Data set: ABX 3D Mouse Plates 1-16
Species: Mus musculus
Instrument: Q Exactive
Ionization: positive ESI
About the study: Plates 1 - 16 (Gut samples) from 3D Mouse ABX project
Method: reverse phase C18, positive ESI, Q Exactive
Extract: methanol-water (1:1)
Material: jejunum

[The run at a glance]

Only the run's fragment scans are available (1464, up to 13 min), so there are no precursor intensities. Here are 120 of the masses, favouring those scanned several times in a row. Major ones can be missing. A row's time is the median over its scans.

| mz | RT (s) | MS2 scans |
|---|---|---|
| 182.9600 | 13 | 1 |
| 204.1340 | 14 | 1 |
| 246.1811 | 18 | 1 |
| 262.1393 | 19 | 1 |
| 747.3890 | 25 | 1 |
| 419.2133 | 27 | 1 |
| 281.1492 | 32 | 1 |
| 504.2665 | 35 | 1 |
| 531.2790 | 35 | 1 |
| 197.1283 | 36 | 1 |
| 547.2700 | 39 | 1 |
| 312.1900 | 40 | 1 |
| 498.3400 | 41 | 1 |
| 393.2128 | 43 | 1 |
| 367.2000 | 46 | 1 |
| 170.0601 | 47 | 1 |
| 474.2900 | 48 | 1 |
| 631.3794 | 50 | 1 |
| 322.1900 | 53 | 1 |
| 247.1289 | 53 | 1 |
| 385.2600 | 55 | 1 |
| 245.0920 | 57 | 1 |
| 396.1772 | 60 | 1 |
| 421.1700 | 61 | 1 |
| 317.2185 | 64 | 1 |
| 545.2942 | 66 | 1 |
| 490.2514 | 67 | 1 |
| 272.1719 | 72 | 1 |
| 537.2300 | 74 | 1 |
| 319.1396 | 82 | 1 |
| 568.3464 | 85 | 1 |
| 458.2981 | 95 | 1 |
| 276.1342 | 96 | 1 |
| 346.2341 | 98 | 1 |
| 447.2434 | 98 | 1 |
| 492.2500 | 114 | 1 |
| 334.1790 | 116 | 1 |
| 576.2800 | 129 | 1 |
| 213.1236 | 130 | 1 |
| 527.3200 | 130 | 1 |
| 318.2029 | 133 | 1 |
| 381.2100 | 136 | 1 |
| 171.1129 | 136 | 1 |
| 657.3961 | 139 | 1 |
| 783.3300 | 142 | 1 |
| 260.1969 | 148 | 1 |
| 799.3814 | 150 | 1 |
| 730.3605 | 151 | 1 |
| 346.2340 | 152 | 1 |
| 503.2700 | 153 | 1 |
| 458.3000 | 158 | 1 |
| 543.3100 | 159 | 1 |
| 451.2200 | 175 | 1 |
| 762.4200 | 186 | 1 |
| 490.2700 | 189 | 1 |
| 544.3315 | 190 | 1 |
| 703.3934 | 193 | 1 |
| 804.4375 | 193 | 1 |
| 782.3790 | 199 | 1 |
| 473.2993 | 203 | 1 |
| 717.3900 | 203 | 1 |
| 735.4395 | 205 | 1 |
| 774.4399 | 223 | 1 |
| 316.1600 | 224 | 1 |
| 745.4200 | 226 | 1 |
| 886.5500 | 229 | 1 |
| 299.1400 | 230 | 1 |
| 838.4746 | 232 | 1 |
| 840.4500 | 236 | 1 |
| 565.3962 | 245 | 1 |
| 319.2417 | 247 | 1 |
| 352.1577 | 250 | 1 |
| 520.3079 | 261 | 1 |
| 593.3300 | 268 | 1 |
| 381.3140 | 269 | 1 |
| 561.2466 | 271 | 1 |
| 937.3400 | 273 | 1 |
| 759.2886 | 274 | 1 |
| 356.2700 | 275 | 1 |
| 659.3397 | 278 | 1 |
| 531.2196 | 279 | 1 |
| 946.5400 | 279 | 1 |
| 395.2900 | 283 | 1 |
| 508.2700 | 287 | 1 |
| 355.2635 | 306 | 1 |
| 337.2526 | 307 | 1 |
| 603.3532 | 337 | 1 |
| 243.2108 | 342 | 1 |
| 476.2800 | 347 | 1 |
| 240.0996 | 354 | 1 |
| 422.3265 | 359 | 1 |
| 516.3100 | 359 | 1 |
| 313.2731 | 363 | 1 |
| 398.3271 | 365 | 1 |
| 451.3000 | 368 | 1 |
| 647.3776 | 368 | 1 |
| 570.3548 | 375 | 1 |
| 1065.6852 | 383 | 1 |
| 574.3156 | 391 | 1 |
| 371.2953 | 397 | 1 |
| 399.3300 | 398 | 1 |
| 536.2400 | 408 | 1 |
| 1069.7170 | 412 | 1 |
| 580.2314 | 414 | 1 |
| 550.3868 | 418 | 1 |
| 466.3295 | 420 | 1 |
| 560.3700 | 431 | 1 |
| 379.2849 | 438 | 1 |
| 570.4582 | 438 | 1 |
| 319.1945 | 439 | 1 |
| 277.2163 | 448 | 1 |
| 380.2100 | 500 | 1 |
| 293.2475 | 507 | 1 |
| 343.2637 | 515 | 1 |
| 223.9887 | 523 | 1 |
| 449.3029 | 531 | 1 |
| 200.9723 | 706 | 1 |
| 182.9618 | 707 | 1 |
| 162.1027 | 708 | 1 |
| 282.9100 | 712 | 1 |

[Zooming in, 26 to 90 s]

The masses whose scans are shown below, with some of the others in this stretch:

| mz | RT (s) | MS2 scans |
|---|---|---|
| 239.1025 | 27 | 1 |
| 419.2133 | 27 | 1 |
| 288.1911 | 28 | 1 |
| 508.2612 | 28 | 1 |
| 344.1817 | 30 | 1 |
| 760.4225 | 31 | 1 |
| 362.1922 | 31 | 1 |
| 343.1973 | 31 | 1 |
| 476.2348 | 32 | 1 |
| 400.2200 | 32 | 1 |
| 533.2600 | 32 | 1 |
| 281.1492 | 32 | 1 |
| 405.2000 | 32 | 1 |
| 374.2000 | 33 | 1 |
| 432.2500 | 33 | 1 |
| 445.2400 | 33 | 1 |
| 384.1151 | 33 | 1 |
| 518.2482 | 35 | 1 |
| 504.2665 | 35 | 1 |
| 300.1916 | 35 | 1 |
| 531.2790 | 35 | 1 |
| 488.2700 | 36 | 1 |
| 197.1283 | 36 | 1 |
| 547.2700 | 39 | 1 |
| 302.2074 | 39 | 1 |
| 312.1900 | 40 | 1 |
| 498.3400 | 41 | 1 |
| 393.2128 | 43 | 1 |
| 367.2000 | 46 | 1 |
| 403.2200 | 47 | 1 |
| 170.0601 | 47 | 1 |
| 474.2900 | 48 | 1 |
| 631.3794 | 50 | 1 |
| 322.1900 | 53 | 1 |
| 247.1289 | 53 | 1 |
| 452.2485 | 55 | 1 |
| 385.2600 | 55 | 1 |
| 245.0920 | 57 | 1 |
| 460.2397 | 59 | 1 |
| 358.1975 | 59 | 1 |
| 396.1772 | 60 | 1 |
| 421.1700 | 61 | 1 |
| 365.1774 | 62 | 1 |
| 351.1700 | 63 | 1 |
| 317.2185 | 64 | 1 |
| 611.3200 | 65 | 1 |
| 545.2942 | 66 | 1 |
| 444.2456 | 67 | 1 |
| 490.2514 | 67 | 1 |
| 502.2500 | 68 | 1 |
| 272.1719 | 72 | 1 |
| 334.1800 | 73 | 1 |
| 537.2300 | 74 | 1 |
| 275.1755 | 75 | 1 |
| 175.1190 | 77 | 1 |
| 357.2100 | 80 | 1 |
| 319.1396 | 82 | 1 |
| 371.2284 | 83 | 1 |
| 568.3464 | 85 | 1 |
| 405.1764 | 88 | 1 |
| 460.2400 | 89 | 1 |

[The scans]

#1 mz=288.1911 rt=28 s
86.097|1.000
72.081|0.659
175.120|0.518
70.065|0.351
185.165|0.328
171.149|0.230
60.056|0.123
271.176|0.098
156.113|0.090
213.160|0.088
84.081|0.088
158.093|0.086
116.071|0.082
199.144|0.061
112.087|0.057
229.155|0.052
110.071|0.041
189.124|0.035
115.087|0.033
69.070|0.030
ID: Ion C13H26N3O4+, likely [M+H]+ of C13H25N3O4; structure open. This scan alone may not settle the call.
Assigned peaks: 70.065 C4H8N+ | 72.081 C4H10N+ | 84.081 C5H10N+ | 86.097 C5H12N+ | 110.071 C5H8N3+ loss of C8H18O4 | 112.087 C5H10N3+ loss of C8H16O4 | 116.071 C5H10NO2+ loss of C8H16N2O2 | 156.113 C7H14N3O+ loss of C6H12O3 | 158.093 C6H12N3O2+ loss of C7H14O2 | 171.149 C9H19N2O+ loss of C4H7NO3 | 185.165 C10H21N2O+ loss of C3H5NO3 | 199.144 C10H19N2O2+ loss of C3H7NO2 | 213.160 C11H21N2O2+ loss of C2H5NO2 | 229.155 C11H21N2O3+ loss of C2H5NO

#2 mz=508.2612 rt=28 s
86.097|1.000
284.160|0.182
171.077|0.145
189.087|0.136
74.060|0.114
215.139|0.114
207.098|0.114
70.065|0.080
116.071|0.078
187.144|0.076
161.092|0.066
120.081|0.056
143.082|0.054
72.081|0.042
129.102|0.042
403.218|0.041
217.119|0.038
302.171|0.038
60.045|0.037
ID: Ion C20H38N5O10+, likely [M+H]+ of C20H37N5O10; structure open.
Assigned peaks: 70.065 C4H8N+ | 72.081 C4H10N+ | 74.060 C3H8NO+ | 86.097 C5H12N+ | 116.071 C5H10NO2+ | 120.081 C8H10N+ | 143.082 C6H11N2O2+ | 161.092 C6H13N2O3+ | 171.077 C7H11N2O3+ | 187.144 C9H19N2O2+ | 189.087 C7H13N2O4+ | 207.098 C7H15N2O5+ | 215.139 C10H19N2O3+ | 284.160 C13H22N3O4+ | 403.218 C17H31N4O7+ loss of C3H7NO3

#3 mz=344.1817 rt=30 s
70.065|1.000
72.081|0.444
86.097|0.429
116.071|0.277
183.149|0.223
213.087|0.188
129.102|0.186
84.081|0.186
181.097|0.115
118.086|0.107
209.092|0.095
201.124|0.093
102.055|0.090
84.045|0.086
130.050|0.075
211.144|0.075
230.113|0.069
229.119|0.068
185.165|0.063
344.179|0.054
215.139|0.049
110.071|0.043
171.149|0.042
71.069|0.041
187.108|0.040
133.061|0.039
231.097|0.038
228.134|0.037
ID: [M+H]+ of C15H25N3O6; a weak lead is Glu-Val-Pro, CC(C)C(NC(=O)C(N)CCC(=O)O)C(=O)N1CCCC1C(=O)O or something close to it.
Assigned peaks: 70.065 C4H8N+ | 72.081 C4H10N+ | 84.045 C4H6NO+ | 84.081 C5H10N+ | 86.097 C5H12N+ | 102.055 C4H8NO2+ | 110.071 C5H8N3+ | 116.071 C5H10NO2+ | 118.086 C5H12NO2+ | 130.050 C5H8NO3+ | 171.149 C9H19N2O+ loss of C6H7NO5 | 181.097 C9H13N2O2+ loss of C6H13NO4 | 183.149 C10H19N2O+ loss of C5H7NO5 | 185.165 C10H21N2O+ loss of C5H5NO5 | 187.108 C8H15N2O3+ loss of C7H11NO3 | 201.124 C9H17N2O3+ loss of C6H9NO3 | 209.092 C10H13N2O3+ loss of C5H13NO3 | 211.144 C11H19N2O2+ loss of C4H7NO4 | 213.087 C9H13N2O4+ loss of C6H13NO2 | 215.139 C10H19N2O3+ loss of C5H7NO3 | 229.119 C10H17N2O4+ loss of C5H9NO2 | 230.113 C9H16N3O4+ loss of C6H10O2 | 344.179 precursor

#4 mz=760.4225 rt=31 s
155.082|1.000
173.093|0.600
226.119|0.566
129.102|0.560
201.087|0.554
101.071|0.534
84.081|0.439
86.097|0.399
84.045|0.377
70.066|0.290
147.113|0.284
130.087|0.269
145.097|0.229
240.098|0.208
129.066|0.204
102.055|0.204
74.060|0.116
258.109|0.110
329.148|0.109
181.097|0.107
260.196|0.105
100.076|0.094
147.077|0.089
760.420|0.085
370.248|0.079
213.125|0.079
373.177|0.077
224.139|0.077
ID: Ion C32H58N9O12+, likely [M+H]+ of C32H57N9O12; structure open. Likely class: Carboxylic acids and derivatives.
Assigned peaks: 70.066 C4H8N+ | 74.060 C3H8NO+ | 84.045 C4H6NO+ | 84.081 C5H10N+ | 86.097 C5H12N+ | 100.076 C5H10NO+ | 101.071 C4H9N2O+ | 102.055 C4H8NO2+ | 129.066 C5H9N2O2+ | 130.087 C6H12NO2+ | 145.097 C6H13N2O2+ | 147.077 C5H11N2O3+ | 147.113 C6H15N2O2+ | 155.082 C7H11N2O2+ | 173.093 C7H13N2O3+ | 181.097 C9H13N2O2+ | 201.087 C8H13N2O4+ | 224.139 C11H18N3O2+ | 226.119 C10H16N3O3+ | 240.098 C10H14N3O4+ | 760.420 precursor

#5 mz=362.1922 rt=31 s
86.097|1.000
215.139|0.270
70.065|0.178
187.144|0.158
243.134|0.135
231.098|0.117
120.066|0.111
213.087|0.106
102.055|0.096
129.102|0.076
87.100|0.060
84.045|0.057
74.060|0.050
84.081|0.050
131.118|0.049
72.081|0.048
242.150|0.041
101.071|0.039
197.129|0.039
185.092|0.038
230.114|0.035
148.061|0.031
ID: Ion C15H28N3O7+, likely [M+H]+ of C15H27N3O7; structure open. Likely class: Polypeptides.
Ranked candidates for C15H27N3O7 [M+H]+: Leu-Glu-Thr, CC(C)CC(N)C(=O)NC(CCC(=O)O)C(=O)NC(C(=O)O)C(C)O: 9% | Ile-Glu-Thr, CCC(C)C(N)C(=O)NC(CCC(=O)O)C(=O)NC(C(=O)O)C(C)O: 5% | Leu-Thr-Glu, CC(C)CC(N)C(=O)NC(C(=O)NC(CCC(=O)O)C(=O)O)C(C)O: 4% | none of these: 82%
Assigned peaks: 70.065 C4H8N+ | 72.081 C4H10N+ | 74.060 C3H8NO+ | 84.045 C4H6NO+ | 84.081 C5H10N+ | 86.097 C5H12N+ | 102.055 C4H8NO2+ | 120.066 C4H10NO3+ | 131.118 C6H15N2O+ | 187.144 C9H19N2O2+ loss of C6H9NO5 | 213.087 C9H13N2O4+ loss of C6H15NO3 | 215.139 C10H19N2O3+ loss of C5H9NO4 | 231.098 C9H15N2O5+ loss of C6H13NO2 | 242.150 C11H20N3O3+ loss of C4H8O4 | 243.134 C11H19N2O4+ loss of C4H9NO3

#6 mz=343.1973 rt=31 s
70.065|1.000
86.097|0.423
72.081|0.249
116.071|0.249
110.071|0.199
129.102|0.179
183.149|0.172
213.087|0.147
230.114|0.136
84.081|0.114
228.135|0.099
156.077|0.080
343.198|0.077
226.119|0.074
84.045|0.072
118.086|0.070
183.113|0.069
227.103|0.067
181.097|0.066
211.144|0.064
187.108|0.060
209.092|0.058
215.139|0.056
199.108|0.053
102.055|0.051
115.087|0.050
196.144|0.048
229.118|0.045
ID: [M+H]+ of C15H26N4O5; a weak lead is Leu-Asn-Pro, CC(C)CC(N)C(=O)NC(CC(N)=O)C(=O)N1CCCC1C(=O)O or something close to it.
Ranked candidates for C15H26N4O5 [M+H]+: Leu-Asn-Pro, CC(C)CC(N)C(=O)NC(CC(N)=O)C(=O)N1CCCC1C(=O)O: 12% | Ile-Asn-Pro, CCC(C)C(N)C(=O)NC(CC(N)=O)C(=O)N1CCCC1C(=O)O: 6% | none of these: 82%
Assigned peaks: 70.065 C4H8N+ | 72.081 C4H10N+ | 84.045 C4H6NO+ | 84.081 C5H10N+ | 86.097 C5H12N+ | 102.055 C4H8NO2+ | 110.071 C5H8N3+ | 115.087 C5H11N2O+ | 116.071 C5H10NO2+ | 118.086 C5H12NO2+ | 156.077 C6H10N3O2+ loss of C9H17NO3 | 181.097 C9H13N2O2+ loss of C6H14N2O3 | 183.113 C9H15N2O2+ loss of C6H12N2O3 | 183.149 C10H19N2O+ loss of C5H8N2O4 | 187.108 C8H15N2O3+ loss of C7H12N2O2 | 196.144 C10H18N3O+ loss of C5H9NO4 | 199.108 C9H15N2O3+ loss of C6H12N2O2 | 209.092 C10H13N2O3+ loss of C5H14N2O2 | 211.144 C11H19N2O2+ loss of C4H8N2O3 | 213.087 C9H13N2O4+ loss of C6H14N2O | 215.139 C10H19N2O3+ loss of C5H8N2O2 | 226.119 C10H16N3O3+ loss of C5H11NO2 | 227.103 C10H15N2O4+ loss of C5H12N2O | 228.135 C10H18N3O3+ loss of C5H9NO2 | 229.118 C10H17N2O4+ loss of C5H10N2O | 230.114 C9H16N3O4+ loss of C6H11NO | 343.198 precursor

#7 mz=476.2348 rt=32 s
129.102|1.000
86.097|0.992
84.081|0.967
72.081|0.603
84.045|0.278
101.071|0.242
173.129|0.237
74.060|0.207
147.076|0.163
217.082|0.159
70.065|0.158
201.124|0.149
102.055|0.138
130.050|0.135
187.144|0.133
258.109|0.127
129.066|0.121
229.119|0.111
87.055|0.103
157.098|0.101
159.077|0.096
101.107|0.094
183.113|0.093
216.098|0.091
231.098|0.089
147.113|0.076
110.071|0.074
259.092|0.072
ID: Composition C19H34N5O9+; not identified further.
Assigned peaks: 70.065 C4H8N+ | 72.081 C4H10N+ | 74.060 C3H8NO+ | 84.045 C4H6NO+ | 84.081 C5H10N+ | 86.097 C5H12N+ | 87.055 C3H7N2O+ | 101.071 C4H9N2O+ | 101.107 C5H13N2+ | 102.055 C4H8NO2+ | 110.071 C5H8N3+ | 129.066 C5H9N2O2+ | 130.050 C5H8NO3+ | 147.076 C5H11N2O3+ | 147.113 C6H15N2O2+ | 157.098 C7H13N2O2+ | 159.077 C6H11N2O3+ | 173.129 C8H17N2O2+ | 183.113 C9H15N2O2+ | 187.144 C9H19N2O2+ | 201.124 C9H17N2O3+ | 216.098 C8H14N3O4+ | 217.082 C8H13N2O5+ | 229.119 C10H17N2O4+ | 231.098 C9H15N2O5+ | 258.109 C10H16N3O5+

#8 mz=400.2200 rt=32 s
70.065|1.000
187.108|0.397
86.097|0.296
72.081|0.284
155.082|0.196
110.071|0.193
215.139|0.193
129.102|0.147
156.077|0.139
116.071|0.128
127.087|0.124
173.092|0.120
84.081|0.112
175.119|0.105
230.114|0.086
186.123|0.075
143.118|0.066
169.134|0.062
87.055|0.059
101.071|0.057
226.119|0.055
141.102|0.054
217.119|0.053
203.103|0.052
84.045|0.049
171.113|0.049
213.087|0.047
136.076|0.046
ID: Ion C17H30N5O6+, likely [M+H]+ of C17H29N5O6; structure open.
Assigned peaks: 70.065 C4H8N+ | 72.081 C4H10N+ | 84.045 C4H6NO+ | 84.081 C5H10N+ | 86.097 C5H12N+ | 87.055 C3H7N2O+ | 101.071 C4H9N2O+ | 110.071 C5H8N3+ | 116.071 C5H10NO2+ | 127.087 C6H11N2O+ | 136.076 C8H10NO+ | 141.102 C7H13N2O+ | 143.118 C7H15N2O+ | 155.082 C7H11N2O2+ | 156.077 C6H10N3O2+ | 169.134 C9H17N2O+ | 171.113 C8H15N2O2+ | 173.092 C7H13N2O3+ | 175.119 C6H15N4O2+ | 186.123 C8H16N3O2+ | 187.108 C8H15N2O3+ | 203.103 C8H15N2O4+ loss of C9H15N3O2 | 213.087 C9H13N2O4+ loss of C8H17N3O2 | 215.139 C10H19N2O3+ loss of C7H11N3O3 | 217.119 C9H17N2O4+ loss of C8H13N3O2 | 226.119 C10H16N3O3+ loss of C7H14N2O3 | 230.114 C9H16N3O4+ loss of C8H14N2O2

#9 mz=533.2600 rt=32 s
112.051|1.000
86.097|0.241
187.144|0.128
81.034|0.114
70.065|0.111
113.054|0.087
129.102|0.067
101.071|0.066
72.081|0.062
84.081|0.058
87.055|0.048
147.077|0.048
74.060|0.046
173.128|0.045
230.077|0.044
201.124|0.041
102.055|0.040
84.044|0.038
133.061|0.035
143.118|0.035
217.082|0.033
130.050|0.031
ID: [2M+H]+ of C13H18N2O4; a weak lead is H-Thr-Phe-OH, CC(O)C(N)C(=O)NC(Cc1ccccc1)C(=O)O or something close to it. Another ion of the same compound would help confirm this.
Assigned peaks: 70.065 C4H8N+ | 72.081 C4H10N+ | 74.060 C3H8NO+ | 81.034 C5H5O+ | 84.081 C5H10N+ | 86.097 C5H12N+ | 87.055 C3H7N2O+ | 101.071 C4H9N2O+ | 102.055 C4H8NO2+ | 112.051 C4H6N3O+ | 147.077 C5H11N2O3+ | 173.128 C8H17N2O2+ | 187.144 C9H19N2O2+ | 201.124 C9H17N2O3+ | 230.077 C8H12N3O5+

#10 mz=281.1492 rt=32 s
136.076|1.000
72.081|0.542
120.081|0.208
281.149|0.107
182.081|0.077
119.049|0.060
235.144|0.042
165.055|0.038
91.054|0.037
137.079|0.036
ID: [M+H]+ of C14H20N2O4; a weak lead is Val-Tyr, CC(C)C(N)C(=O)NC(Cc1ccc(O)cc1)C(=O)O or something close to it. Likely class: Carboxylic acids and derivatives.
Ranked candidates for C14H20N2O4 [M+H]+: Val-Tyr, CC(C)C(N)C(=O)NC(Cc1ccc(O)cc1)C(=O)O: 22% | Tyrosyl-Valine, CC(C)C(NC(=O)C(N)Cc1ccc(O)cc1)C(=O)O: 5% | none of these: 73%
Assigned peaks: 72.081 C4H10N+ | 119.049 C8H7O+ loss of C6H14N2O3 | 120.081 C8H10N+ loss of C6H11NO4 | 136.076 C8H10NO+ loss of C6H11NO3 | 182.081 C9H12NO3+ loss of C5H9NO | 235.144 C13H19N2O2+ loss of CH2O2 | 281.149 precursor

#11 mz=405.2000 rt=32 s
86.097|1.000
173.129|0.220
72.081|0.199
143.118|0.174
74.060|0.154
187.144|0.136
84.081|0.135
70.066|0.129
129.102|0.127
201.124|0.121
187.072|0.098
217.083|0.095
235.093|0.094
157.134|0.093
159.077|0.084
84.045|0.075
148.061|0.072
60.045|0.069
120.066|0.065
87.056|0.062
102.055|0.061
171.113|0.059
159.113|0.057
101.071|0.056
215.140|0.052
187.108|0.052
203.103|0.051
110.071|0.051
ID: Ion C16H29N4O8+, likely [M+H]+ of C16H28N4O8; structure open.
Assigned peaks: 60.045 C2H6NO+ | 70.066 C4H8N+ | 72.081 C4H10N+ | 74.060 C3H8NO+ | 84.045 C4H6NO+ | 84.081 C5H10N+ | 86.097 C5H12N+ | 87.056 C3H7N2O+ | 101.071 C4H9N2O+ | 102.055 C4H8NO2+ | 110.071 C5H8N3+ | 120.066 C4H10NO3+ | 143.118 C7H15N2O+ | 148.061 C5H10NO4+ | 157.134 C8H17N2O+ | 159.077 C6H11N2O3+ | 159.113 C7H15N2O2+ | 171.113 C8H15N2O2+ | 173.129 C8H17N2O2+ | 187.072 C7H11N2O4+ | 187.108 C8H15N2O3+ | 187.144 C9H19N2O2+ | 201.124 C9H17N2O3+ | 203.103 C8H15N2O4+ | 215.140 C10H19N2O3+ loss of C6H10N2O5 | 217.083 C8H13N2O5+ loss of C8H16N2O3 | 235.093 C8H15N2O6+ loss of C8H14N2O2

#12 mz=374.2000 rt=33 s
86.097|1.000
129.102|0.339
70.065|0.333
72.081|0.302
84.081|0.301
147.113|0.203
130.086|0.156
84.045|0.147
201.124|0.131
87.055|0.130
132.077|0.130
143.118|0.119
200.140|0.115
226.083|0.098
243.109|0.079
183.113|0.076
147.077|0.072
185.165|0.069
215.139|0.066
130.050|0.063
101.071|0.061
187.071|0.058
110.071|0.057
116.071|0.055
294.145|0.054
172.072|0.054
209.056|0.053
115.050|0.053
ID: Small ions: 172.072 C6H10N3O3+, 147.113 C6H15N2O2+, 147.077 C5H11N2O3+, 143.118 C7H15N2O+, 130.086 C6H12NO2+, 130.050 C5H8NO3+, 116.071 C5H10NO2+, 115.050 C4H7N2O2+, 110.071 C5H8N3+, 101.071 C4H9N2O+, 87.055 C3H7N2O+, 86.097 C5H12N+, 84.081 C5H10N+, 84.045 C4H6NO+, 72.081 C4H10N+, 70.065 C4H8N+. Often a marker: 86.097 (leucine or isoleucine immonium), 84.081 (lysine or pipecolate immonium), 70.065 (proline immonium); isomers are possible. No formula scored well. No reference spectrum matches.

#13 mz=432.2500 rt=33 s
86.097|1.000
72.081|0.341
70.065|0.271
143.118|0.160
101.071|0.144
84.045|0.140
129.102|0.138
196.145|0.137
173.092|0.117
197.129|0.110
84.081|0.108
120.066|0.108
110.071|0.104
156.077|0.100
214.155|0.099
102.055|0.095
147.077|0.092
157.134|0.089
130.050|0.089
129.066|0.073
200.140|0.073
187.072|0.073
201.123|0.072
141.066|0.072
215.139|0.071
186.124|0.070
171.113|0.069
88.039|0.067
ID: Tentative formulas, best first: C23H34N3O5+, score 0.79. The first would be C23H33N3O5 as [M+H]+. If C23H34N3O5+: peaks explained: 215.139 C10H19N2O3+, 214.155 C10H20N3O2+, 201.123 C9H17N2O3+, 200.140 C9H18N3O2+, 197.129 C10H17N2O2+, 196.145 C10H18N3O+, 187.072 C7H11N2O4+, 186.124 C8H16N3O2+, 173.092 C7H13N2O3+, 171.113 C8H15N2O2+, 157.134 C8H17N2O+, 156.077 C6H10N3O2+, 147.077 C5H11N2O3+, 143.118 C7H15N2O+, 141.066 C6H9N2O2+, 130.050 C5H8NO3+, 129.066 C5H9N2O2+, 120.066 C4H10NO3+, 110.071 C5H8N3+, 102.055 C4H8NO2+, 101.071 C4H9N2O+, 88.039 C3H6NO2+, 86.097 C5H12N+, 84.081 C5H10N+, 84.045 C4H6NO+, 72.081 C4H10N+, 70.065 C4H8N+. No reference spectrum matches.

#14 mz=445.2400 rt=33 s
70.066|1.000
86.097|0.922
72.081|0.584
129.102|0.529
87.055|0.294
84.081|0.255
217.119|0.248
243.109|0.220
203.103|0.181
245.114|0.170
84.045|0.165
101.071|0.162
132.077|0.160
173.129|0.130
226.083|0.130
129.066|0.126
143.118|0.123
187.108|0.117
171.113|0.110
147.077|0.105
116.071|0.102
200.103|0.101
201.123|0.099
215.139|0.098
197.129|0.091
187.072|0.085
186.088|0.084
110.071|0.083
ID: Ion C18H33N6O7+, likely [M+H]+ of C18H32N6O7; structure open. This scan alone may not settle the call.
Ranked candidates for C18H32N6O7 [M+H]+: CC(N)C(=O)NC(CC(N)=O)C(=O)NC(C(=O)NC(C)C(=O)NC(C)C(=O)O)C(C)C (in silico): 10% | none of these: 90%
Assigned peaks: 70.066 C4H8N+ | 72.081 C4H10N+ | 84.045 C4H6NO+ | 84.081 C5H10N+ | 86.097 C5H12N+ | 87.055 C3H7N2O+ | 101.071 C4H9N2O+ | 110.071 C5H8N3+ | 116.071 C5H10NO2+ | 129.066 C5H9N2O2+ | 132.077 C4H10N3O2+ | 143.118 C7H15N2O+ | 147.077 C5H11N2O3+ | 171.113 C8H15N2O2+ | 173.129 C8H17N2O2+ | 186.088 C7H12N3O3+ | 187.108 C8H15N2O3+ | 197.129 C10H17N2O2+ | 200.103 C8H14N3O3+ | 201.123 C9H17N2O3+ | 203.103 C8H15N2O4+ | 215.139 C10H19N2O3+ | 217.119 C9H17N2O4+ | 226.083 C9H12N3O4+ | 243.109 C9H15N4O4+ | 245.114 C10H17N2O5+

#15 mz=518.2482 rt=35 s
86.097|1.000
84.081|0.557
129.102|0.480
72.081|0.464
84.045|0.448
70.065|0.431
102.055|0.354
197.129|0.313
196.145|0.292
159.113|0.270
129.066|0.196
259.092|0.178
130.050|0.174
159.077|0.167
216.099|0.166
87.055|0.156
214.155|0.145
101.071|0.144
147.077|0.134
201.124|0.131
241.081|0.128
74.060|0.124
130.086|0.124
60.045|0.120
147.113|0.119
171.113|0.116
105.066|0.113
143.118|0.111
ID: Small ions: 171.113 C8H15N2O2+, 159.113 C7H15N2O2+, 159.077 C6H11N2O3+, 147.113 C6H15N2O2+, 147.077 C5H11N2O3+, 143.118 C7H15N2O+, 130.050 C5H8NO3+, 129.066 C5H9N2O2+, 105.066 C3H9N2O2+, 102.055 C4H8NO2+, 101.071 C4H9N2O+, 87.055 C3H7N2O+, 86.097 C5H12N+, 84.081 C5H10N+, 84.045 C4H6NO+, 74.060 C3H8NO+, 72.081 C4H10N+, 70.065 C4H8N+, 60.045 C2H6NO+. Often a marker: 86.097 (leucine or isoleucine immonium), 84.081 (lysine or pipecolate immonium), 84.045 (glutamate or glutamine fragment); isomers are possible. No formula scored well. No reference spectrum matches.

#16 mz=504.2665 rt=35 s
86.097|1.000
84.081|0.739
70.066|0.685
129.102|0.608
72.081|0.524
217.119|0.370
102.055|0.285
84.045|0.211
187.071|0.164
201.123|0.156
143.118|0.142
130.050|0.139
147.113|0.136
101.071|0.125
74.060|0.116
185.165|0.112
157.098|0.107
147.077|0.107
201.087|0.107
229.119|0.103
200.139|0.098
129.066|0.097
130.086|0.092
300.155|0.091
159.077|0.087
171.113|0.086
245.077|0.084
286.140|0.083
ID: Ion C21H38N5O9+, likely [M+H]+ of C21H37N5O9; structure open.
Assigned peaks: 70.066 C4H8N+ | 72.081 C4H10N+ | 74.060 C3H8NO+ | 84.045 C4H6NO+ | 84.081 C5H10N+ | 86.097 C5H12N+ | 101.071 C4H9N2O+ | 102.055 C4H8NO2+ | 129.066 C5H9N2O2+ | 130.050 C5H8NO3+ | 130.086 C6H12NO2+ | 143.118 C7H15N2O+ | 147.077 C5H11N2O3+ | 147.113 C6H15N2O2+ | 157.098 C7H13N2O2+ | 159.077 C6H11N2O3+ | 171.113 C8H15N2O2+ | 185.165 C10H21N2O+ | 187.071 C7H11N2O4+ | 200.139 C9H18N3O2+ | 201.087 C8H13N2O4+ | 201.123 C9H17N2O3+ | 217.119 C9H17N2O4+ | 229.119 C10H17N2O4+ | 245.077 C9H13N2O6+ | 286.140 C12H20N3O5+ | 300.155 C13H22N3O5+

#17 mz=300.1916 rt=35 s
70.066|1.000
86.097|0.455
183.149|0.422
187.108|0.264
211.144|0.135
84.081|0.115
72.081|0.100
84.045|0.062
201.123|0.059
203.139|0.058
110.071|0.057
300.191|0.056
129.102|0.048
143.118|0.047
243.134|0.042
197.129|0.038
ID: Ion C14H26N3O4+, likely [M+H]+ of C14H25N3O4; structure open.
Ranked candidates for C14H25N3O4 [M+H]+: Ile-Pro-Ala, CCC(C)C(N)C(=O)N1CCCC1C(=O)NC(C)C(=O)O: 16% | Leu-Pro-Ala, CC(C)CC(N)C(=O)N1CCCC1C(=O)NC(C)C(=O)O: 11% | none of these: 73%
Assigned peaks: 70.066 C4H8N+ | 72.081 C4H10N+ | 84.045 C4H6NO+ | 84.081 C5H10N+ | 86.097 C5H12N+ | 110.071 C5H8N3+ loss of C9H18O4 | 143.118 C7H15N2O+ loss of C7H11NO3 | 183.149 C10H19N2O+ loss of C4H7NO3 | 187.108 C8H15N2O3+ loss of C6H11NO | 201.123 C9H17N2O3+ loss of C5H9NO | 203.139 C9H19N2O3+ loss of C5H7NO | 211.144 C11H19N2O2+ loss of C3H7NO2 | 243.134 C11H19N2O4+ loss of C3H7N | 300.191 precursor

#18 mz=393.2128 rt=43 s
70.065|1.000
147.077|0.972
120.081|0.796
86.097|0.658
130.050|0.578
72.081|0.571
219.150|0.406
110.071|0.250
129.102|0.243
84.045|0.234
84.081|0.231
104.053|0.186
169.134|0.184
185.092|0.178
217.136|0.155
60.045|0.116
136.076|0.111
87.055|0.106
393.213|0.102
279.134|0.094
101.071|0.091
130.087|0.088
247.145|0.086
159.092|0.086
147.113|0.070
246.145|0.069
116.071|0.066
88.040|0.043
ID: Ion C19H29N4O5+, likely [M+H]+ of C19H28N4O5; structure open.
Assigned peaks: 60.045 C2H6NO+ | 70.065 C4H8N+ | 72.081 C4H10N+ | 84.045 C4H6NO+ | 84.081 C5H10N+ | 86.097 C5H12N+ | 87.055 C3H7N2O+ | 88.040 C3H6NO2+ | 101.071 C4H9N2O+ | 110.071 C5H8N3+ | 116.071 C5H10NO2+ | 120.081 C8H10N+ | 130.050 C5H8NO3+ | 130.087 C6H12NO2+ | 136.076 C8H10NO+ | 147.077 C5H11N2O3+ | 147.113 C6H15N2O2+ | 159.092 C10H11N2+ | 169.134 C9H17N2O+ | 185.092 C8H13N2O3+ | 219.150 C13H19N2O+ loss of C6H10N2O4 | 246.145 C10H20N3O4+ loss of C9H9NO | 247.145 C14H19N2O2+ loss of C5H10N2O3 | 279.134 C14H19N2O4+ loss of C5H10N2O | 393.213 precursor

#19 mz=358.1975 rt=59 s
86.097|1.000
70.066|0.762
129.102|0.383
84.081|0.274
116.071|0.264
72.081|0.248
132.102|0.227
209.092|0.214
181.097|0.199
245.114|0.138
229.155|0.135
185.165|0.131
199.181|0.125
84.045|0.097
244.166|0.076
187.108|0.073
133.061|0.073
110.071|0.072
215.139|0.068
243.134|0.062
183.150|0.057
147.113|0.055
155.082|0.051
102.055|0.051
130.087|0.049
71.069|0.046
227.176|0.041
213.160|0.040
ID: Ion C16H28N3O6+, likely [M+H]+ of C16H27N3O6; structure open. Likely class: Carboxylic acids and derivatives.
Ranked candidates for C16H27N3O6 [M+H]+: Pro-Glu-Ile, CCC(C)C(NC(=O)C(CCC(=O)O)NC(=O)C1CCCN1)C(=O)O: 12% | Glu-Ile-Pro, CCC(C)C(NC(=O)C(N)CCC(=O)O)C(=O)N1CCCC1C(=O)O: 3% | none of these: 85%
Assigned peaks: 70.066 C4H8N+ | 72.081 C4H10N+ | 84.045 C4H6NO+ | 84.081 C5H10N+ | 86.097 C5H12N+ | 102.055 C4H8NO2+ | 110.071 C5H8N3+ | 116.071 C5H10NO2+ | 130.087 C6H12NO2+ | 132.102 C6H14NO2+ | 133.061 C4H9N2O3+ | 147.113 C6H15N2O2+ | 155.082 C7H11N2O2+ | 181.097 C9H13N2O2+ loss of C7H15NO4 | 183.150 C10H19N2O+ loss of C6H9NO5 | 185.165 C10H21N2O+ loss of C6H7NO5 | 187.108 C8H15N2O3+ loss of C8H13NO3 | 199.181 C11H23N2O+ loss of C5H5NO5 | 209.092 C10H13N2O3+ loss of C6H15NO3 | 213.160 C11H21N2O2+ loss of C5H7NO4 | 215.139 C10H19N2O3+ loss of C6H9NO3 | 227.176 C12H23N2O2+ loss of C4H5NO4 | 229.155 C11H21N2O3+ loss of C5H7NO3 | 243.134 C11H19N2O4+ loss of C5H9NO2 | 244.166 C11H22N3O3+ loss of C5H6O3 | 245.114 C10H17N2O5+ loss of C6H11NO

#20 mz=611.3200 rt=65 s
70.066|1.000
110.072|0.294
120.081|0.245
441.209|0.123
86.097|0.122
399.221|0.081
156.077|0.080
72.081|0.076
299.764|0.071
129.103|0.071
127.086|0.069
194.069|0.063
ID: Small ions: 120.081 C8H10N+, 110.072 C5H8N3+, 86.097 C5H12N+, 72.081 C4H10N+, 70.066 C4H8N+. Often a marker: 120.081 (phenylalanine immonium), 110.072 (histidine immonium), 70.066 (proline immonium); isomers are possible. No formula scored well. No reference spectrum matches.

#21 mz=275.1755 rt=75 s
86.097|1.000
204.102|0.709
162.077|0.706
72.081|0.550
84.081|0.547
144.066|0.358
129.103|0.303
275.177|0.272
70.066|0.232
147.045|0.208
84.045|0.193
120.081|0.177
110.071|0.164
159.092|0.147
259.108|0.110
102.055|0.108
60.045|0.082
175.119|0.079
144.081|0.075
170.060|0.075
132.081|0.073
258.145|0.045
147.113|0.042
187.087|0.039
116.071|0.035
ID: Ion C16H23N2O2+, likely [M+H]+ of C16H22N2O2; structure open.
Assigned peaks: 60.045 C2H6NO+ | 70.066 C4H8N+ | 72.081 C4H10N+ | 84.045 C4H6NO+ loss of C12H17NO | 84.081 C5H10N+ loss of C11H13NO2 | 86.097 C5H12N+ loss of C11H11NO2 | 102.055 C4H8NO2+ loss of C12H15N | 120.081 C8H10N+ loss of C8H13NO2 | 132.081 C9H10N+ loss of C7H13NO2 | 144.081 C10H10N+ loss of C6H13NO2 | 147.045 C9H7O2+ loss of C7H16N2 | 147.113 C6H15N2O2+ loss of C10H8 | 159.092 C10H11N2+ loss of C6H12O2 | 204.102 C12H14NO2+ loss of C4H9N | 275.177 precursor

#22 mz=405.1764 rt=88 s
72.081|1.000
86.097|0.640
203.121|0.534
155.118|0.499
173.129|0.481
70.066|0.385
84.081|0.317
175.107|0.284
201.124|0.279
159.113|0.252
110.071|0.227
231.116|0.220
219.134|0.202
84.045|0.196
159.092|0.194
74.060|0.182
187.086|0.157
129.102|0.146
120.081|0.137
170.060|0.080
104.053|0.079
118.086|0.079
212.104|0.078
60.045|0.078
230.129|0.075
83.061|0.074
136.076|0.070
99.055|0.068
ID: Ion formula probably C19H25N4O6+. Another ion of the same compound would help confirm this.
Assigned peaks: 60.045 C2H6NO+ | 70.066 C4H8N+ | 72.081 C4H10N+ | 74.060 C3H8NO+ | 83.061 C4H7N2+ | 84.045 C4H6NO+ | 84.081 C5H10N+ | 86.097 C5H12N+ | 99.055 C4H7N2O+ | 110.071 C5H8N3+ | 118.086 C5H12NO2+ | 120.081 C8H10N+ | 136.076 C8H10NO+ | 155.118 C8H15N2O+ | 159.092 C10H11N2+ | 159.113 C7H15N2O2+ | 170.060 C11H8NO+ | 173.129 C8H17N2O2+ | 175.107 C7H15N2O3+ | 187.086 C11H11N2O+ | 201.124 C9H17N2O3+ | 212.104 C9H14N3O3+ loss of C10H11NO3 | 219.134 C9H19N2O4+ loss of C10H6N2O2 | 230.129 C13H16N3O+ loss of C6H9NO5

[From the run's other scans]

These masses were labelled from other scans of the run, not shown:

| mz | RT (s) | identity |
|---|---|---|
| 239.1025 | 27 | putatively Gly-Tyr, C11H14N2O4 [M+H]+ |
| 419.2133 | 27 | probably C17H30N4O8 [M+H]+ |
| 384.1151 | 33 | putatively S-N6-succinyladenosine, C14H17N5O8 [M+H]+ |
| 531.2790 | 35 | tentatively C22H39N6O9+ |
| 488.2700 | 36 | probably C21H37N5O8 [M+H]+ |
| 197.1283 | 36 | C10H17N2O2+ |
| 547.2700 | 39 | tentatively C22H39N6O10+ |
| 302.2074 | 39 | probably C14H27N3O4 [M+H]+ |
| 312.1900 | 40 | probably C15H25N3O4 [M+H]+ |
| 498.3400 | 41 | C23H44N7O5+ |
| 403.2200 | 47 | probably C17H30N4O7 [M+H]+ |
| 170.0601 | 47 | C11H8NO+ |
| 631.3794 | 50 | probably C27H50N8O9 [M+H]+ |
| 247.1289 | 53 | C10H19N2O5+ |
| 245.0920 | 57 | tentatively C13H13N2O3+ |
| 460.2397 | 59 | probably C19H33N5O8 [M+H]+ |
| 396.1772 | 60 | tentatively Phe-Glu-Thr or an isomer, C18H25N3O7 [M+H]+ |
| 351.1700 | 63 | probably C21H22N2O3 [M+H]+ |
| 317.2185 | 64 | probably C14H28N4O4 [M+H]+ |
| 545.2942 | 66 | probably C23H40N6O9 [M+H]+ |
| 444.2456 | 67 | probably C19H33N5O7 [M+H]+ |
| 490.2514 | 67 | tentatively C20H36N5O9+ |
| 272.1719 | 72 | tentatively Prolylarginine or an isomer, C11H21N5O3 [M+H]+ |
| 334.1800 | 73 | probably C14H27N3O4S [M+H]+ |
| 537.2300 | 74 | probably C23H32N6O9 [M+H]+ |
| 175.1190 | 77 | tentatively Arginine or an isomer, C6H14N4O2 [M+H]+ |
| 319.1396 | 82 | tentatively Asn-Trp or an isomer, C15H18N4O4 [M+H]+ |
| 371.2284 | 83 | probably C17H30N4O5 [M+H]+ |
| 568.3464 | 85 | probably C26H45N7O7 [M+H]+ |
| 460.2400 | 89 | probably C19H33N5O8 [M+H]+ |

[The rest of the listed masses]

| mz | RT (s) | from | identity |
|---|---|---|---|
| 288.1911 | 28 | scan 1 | probably C13H25N3O4 [M+H]+ |
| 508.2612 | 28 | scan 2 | probably C20H37N5O10 [M+H]+ |
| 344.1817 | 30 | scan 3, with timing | tentatively Glu-Val-Pro or an isomer, C15H25N3O6 [M+H]+, though it may just be [M+H-H2O]+ of the molecule that gives 362.1922 (C15H27N3O7) |
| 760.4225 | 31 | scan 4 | probably C32H57N9O12 [M+H]+ |
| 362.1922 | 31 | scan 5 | probably C15H27N3O7 [M+H]+ |
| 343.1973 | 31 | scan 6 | tentatively Leu-Asn-Pro or an isomer, C15H26N4O5 [M+H]+ |
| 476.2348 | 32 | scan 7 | C19H34N5O9+ |
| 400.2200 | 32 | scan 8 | probably C17H29N5O6 [M+H]+ |
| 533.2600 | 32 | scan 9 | tentatively H-Thr-Phe-OH or an isomer, C13H18N2O4 [2M+H]+ |
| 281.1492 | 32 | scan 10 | tentatively Val-Tyr or an isomer, C14H20N2O4 [M+H]+ |
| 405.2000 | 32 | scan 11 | probably C16H28N4O8 [M+H]+ |
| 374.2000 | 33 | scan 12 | unlabelled |
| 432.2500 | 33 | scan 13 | unlabelled |
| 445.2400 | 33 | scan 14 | probably C18H32N6O7 [M+H]+ |
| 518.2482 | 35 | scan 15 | unlabelled |
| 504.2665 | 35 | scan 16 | probably C21H37N5O9 [M+H]+ |
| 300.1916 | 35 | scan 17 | probably C14H25N3O4 [M+H]+ |
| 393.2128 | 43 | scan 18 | probably C19H28N4O5 [M+H]+ |
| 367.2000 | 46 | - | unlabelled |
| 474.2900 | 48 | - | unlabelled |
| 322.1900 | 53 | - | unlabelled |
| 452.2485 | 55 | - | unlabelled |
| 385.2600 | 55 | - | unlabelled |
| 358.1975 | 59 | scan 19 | probably C16H27N3O6 [M+H]+ |
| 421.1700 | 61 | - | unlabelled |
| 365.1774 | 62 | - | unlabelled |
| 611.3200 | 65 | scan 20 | unlabelled |
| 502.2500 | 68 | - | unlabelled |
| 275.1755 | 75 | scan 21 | probably C16H22N2O2 [M+H]+ |
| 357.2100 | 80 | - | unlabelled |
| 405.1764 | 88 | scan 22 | tentatively C19H25N4O6+ |